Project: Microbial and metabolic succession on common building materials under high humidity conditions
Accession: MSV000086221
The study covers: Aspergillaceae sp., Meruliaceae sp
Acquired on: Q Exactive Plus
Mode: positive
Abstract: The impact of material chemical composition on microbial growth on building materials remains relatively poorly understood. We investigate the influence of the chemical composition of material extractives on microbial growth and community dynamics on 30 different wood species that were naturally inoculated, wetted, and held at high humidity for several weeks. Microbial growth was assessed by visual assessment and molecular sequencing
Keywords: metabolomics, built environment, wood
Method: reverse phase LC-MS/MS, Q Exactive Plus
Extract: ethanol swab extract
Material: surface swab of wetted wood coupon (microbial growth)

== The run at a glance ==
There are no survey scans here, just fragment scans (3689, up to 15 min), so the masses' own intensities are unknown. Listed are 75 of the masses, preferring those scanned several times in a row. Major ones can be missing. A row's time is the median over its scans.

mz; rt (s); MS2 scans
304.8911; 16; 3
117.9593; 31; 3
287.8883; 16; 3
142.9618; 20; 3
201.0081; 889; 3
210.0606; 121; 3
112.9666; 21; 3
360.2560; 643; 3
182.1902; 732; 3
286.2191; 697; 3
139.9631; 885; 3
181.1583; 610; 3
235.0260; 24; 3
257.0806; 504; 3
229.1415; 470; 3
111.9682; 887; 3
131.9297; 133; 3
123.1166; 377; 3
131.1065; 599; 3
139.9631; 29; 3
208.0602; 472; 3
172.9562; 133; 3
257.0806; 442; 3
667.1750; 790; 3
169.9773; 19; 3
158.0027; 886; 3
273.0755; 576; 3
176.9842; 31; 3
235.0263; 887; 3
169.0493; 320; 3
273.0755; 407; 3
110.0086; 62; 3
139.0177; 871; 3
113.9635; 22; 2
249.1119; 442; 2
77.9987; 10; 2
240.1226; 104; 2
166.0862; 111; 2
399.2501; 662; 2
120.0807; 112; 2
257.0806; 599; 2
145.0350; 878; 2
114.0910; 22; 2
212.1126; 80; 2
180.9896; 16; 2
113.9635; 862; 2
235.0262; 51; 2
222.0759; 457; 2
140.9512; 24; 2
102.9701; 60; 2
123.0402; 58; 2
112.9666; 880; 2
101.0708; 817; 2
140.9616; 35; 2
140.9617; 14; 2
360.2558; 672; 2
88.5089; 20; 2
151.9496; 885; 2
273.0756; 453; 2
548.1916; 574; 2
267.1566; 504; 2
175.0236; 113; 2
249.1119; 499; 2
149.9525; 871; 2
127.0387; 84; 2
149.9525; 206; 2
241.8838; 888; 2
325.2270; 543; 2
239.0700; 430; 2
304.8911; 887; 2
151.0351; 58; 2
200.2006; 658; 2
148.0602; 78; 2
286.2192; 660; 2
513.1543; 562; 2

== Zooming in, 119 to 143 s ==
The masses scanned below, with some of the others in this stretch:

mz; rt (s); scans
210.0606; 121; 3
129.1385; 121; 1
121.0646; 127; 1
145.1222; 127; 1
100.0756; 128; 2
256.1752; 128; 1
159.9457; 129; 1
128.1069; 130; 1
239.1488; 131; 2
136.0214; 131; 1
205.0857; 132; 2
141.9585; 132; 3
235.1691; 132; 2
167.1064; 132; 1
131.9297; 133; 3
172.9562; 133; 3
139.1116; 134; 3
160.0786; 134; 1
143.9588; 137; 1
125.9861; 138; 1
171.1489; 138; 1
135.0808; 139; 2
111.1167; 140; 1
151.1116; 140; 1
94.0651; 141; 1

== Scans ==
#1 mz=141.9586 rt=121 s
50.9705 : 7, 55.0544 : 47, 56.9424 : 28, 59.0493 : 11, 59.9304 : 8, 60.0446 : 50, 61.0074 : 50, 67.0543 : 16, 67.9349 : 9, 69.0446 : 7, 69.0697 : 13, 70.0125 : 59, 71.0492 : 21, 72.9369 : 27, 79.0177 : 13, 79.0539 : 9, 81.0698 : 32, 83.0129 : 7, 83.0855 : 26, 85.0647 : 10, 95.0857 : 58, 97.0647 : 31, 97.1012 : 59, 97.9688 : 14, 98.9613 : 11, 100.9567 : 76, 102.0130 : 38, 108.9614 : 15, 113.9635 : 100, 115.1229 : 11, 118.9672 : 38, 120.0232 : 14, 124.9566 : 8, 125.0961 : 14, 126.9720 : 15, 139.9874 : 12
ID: Reads as iron adduct ion (FeC3H4NO2+).

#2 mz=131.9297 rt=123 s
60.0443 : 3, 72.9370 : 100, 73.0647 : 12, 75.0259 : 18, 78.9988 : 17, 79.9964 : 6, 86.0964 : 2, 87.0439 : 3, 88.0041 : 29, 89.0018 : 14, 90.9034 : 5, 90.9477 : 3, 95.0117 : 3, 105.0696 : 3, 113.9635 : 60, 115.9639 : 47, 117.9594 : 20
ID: Reads as inorganic or metal-containing ion.

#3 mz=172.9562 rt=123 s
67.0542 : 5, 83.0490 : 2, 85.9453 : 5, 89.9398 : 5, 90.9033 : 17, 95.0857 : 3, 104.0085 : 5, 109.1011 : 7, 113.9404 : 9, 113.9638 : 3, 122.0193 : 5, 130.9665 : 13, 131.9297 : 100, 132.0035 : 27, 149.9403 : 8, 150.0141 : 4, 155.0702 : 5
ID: Reads as inorganic or metal-containing ion.

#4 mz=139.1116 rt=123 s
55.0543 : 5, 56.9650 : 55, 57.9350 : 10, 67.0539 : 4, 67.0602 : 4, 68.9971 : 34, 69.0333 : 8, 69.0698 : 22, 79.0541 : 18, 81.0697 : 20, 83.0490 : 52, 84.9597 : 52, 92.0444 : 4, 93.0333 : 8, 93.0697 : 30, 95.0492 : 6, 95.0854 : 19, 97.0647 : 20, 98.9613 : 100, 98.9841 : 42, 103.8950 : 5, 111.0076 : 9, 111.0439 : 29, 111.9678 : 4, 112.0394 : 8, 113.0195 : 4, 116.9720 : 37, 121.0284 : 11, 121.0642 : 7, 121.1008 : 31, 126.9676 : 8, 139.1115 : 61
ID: The ion is C9H15O+. Much of the strong signal is not assigned to this ion.

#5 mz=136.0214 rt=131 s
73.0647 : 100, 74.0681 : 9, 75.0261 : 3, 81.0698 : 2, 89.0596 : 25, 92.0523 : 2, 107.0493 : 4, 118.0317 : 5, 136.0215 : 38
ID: Unassigned.

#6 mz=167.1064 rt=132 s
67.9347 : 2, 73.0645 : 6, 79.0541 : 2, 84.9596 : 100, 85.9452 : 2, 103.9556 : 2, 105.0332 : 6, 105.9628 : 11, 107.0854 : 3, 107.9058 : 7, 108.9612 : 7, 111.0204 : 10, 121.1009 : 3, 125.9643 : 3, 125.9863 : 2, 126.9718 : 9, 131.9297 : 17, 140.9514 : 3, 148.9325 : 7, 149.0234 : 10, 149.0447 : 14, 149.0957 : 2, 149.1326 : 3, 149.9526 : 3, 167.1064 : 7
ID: Best ion formula, uncertain: C10H15O2+. Much of the strong signal is not assigned to this ion.

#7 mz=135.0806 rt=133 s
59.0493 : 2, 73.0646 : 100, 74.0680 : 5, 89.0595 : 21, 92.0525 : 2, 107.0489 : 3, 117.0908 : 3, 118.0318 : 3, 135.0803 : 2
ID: The ion is C9H11O+.

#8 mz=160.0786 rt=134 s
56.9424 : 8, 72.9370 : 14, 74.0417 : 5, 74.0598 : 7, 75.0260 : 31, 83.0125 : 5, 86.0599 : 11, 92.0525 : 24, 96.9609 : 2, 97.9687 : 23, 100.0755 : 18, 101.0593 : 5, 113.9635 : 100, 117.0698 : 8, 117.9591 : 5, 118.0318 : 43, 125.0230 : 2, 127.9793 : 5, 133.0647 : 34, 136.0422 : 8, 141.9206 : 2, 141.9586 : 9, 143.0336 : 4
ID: Mass differences fit C3H6 to 118.0318. Low-mass fragments fit 100.0755 C5H10NO+, 86.0599 C4H8NO+, 74.0598 C3H8NO+.

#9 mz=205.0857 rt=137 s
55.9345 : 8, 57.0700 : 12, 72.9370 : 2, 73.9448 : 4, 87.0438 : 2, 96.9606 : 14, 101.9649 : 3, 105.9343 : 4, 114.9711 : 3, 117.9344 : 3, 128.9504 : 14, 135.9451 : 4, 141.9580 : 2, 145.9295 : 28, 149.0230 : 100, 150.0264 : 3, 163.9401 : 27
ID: Tentatively Monobutyl phthalate, CCCCOC(=O)c1ccccc1C(=O)O (C12H14O4, [M+H-H2O]+). Class: Benzene and substituted derivatives.
Fragment ions: 149.0230 C8H5O3+; 57.0700 C4H9+
Candidates for C12H14O4 [M+H-H2O]+, with the chance of each: Monobutyl phthalate, CCCCOC(=O)c1ccccc1C(=O)O 60%; other 40%

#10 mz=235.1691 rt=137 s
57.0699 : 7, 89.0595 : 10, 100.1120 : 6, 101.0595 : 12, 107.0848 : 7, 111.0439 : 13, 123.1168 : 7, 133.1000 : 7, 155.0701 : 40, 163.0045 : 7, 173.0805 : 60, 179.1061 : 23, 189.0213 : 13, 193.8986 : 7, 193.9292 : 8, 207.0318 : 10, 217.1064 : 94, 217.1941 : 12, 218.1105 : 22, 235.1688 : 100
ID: Best ion formula, uncertain: C15H23O2+. This spectrum alone may not be enough to confirm it. Much of the strong signal is not assigned to this ion.

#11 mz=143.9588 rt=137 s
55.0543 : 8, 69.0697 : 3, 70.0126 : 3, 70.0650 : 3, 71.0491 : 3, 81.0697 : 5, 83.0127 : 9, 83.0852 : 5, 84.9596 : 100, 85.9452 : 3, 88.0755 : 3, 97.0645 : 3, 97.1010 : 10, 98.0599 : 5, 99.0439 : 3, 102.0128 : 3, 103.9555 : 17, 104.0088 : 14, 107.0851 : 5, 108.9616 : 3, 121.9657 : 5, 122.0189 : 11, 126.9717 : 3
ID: No annotation.

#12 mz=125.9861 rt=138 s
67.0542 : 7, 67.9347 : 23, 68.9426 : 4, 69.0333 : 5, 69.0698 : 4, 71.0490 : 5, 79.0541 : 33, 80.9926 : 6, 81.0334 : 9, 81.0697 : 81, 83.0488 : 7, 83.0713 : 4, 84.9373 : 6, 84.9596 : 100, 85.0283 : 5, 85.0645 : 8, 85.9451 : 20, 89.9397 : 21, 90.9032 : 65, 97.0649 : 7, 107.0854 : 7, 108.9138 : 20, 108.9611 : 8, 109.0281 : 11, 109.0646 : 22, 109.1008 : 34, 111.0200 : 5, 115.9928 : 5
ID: No annotation.

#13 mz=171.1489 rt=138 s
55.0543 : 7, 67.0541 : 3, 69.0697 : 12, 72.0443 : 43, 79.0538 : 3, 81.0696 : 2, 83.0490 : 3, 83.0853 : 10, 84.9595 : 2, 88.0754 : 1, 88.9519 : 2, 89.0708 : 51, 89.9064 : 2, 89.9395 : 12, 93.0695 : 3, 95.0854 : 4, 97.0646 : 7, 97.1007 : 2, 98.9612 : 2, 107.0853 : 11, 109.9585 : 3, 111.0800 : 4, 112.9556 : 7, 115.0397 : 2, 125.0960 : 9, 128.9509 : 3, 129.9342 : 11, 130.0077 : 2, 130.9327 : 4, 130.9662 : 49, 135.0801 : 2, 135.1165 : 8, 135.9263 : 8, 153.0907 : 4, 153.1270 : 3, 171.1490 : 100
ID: Tentatively 3-Cyclohexyl-1,1-dimethylurea, CN(C)C(=O)NC1CCCCC1 or a related isomer (C9H18N2O, [M+H]+).
Fragment ions: 171.1490 C9H19N2O+ precursor; 125.0960 C8H13O+; 111.0800 C7H11O+; 107.0853 C8H11+; 97.1007 C7H13+; 97.0646 C6H9O+; 95.0854 C7H11+; 93.0695 C7H9+; 89.0708 C3H9N2O+; 83.0853 C6H11+; 83.0490 C5H7O+; 81.0696 C6H9+; 79.0538 C6H7+; 72.0443 C3H6NO+; 69.0697 C5H9+; 67.0541 C5H7+; 55.0543 C4H7+
Candidates for C9H18N2O [M+H]+, with the chance of each: 3-Cyclohexyl-1,1-dimethylurea, CN(C)C(=O)NC1CCCCC1 41%; other 59%

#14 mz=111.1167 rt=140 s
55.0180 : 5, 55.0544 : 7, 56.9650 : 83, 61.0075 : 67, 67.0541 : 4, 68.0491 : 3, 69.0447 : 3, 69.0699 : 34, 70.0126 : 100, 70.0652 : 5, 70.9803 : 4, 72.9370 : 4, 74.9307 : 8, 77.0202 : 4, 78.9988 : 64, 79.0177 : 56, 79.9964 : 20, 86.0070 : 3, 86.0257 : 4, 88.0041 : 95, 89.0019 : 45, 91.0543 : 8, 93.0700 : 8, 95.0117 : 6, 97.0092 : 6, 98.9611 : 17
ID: Best ion formula, uncertain: C8H15+. This scan alone may not settle the call. Much of the strong signal is not assigned to this ion.

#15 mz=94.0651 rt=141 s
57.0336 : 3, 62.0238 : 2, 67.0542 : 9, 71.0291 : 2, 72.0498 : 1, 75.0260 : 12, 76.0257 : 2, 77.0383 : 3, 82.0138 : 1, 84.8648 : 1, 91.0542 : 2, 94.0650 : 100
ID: The ion is C6H8N+.

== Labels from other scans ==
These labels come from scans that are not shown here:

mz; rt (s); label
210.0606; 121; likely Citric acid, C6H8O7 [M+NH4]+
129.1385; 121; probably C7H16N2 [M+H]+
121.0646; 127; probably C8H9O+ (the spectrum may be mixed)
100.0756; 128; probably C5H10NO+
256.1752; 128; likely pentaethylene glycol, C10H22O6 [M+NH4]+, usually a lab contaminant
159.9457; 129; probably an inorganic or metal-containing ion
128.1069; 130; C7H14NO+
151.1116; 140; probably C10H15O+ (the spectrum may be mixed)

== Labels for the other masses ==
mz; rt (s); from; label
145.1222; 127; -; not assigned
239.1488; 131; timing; probably [M+H]+ of the molecule that gives 256.1752 (likely pentaethylene glycol), usually a lab contaminant
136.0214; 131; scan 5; not assigned
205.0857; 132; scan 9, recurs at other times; tentatively Monobutyl phthalate, C12H14O4 [M+H-H2O]+, usually a lab contaminant (perhaps background, or a peak's tail)
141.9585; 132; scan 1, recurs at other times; probably an iron adduct ion (perhaps background, or a peak's tail)
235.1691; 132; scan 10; tentatively C15H23O2+ (the spectrum may be mixed)
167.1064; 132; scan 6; tentatively C10H15O2+ (the spectrum may be mixed)
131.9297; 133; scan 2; probably an inorganic or metal-containing ion
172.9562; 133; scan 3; probably an inorganic or metal-containing ion
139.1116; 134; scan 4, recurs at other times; probably C9H15O+ (the spectrum may be mixed) (perhaps background, or a peak's tail)
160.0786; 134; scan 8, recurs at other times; not assigned (perhaps background, or a peak's tail)
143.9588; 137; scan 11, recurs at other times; not assigned (perhaps background, or a peak's tail)
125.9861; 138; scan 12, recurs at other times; not assigned (perhaps background, or a peak's tail)
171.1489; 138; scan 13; tentatively 3-Cyclohexyl-1,1-dimethylurea or an isomer, C9H18N2O [M+H]+
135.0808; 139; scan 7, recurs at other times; probably C9H11O+ (perhaps background, or a peak's tail)
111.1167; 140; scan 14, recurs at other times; tentatively C8H15+ (the spectrum may be mixed) (perhaps background, or a peak's tail)
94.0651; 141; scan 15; probably C6H8N+

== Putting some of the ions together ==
- At 128 s, 2 masses probably come from one molecule, likely pentaethylene glycol (C10H22O6), usually a lab contaminant: 256.1752 [M+NH4]+ and 239.1488 [M+H]+.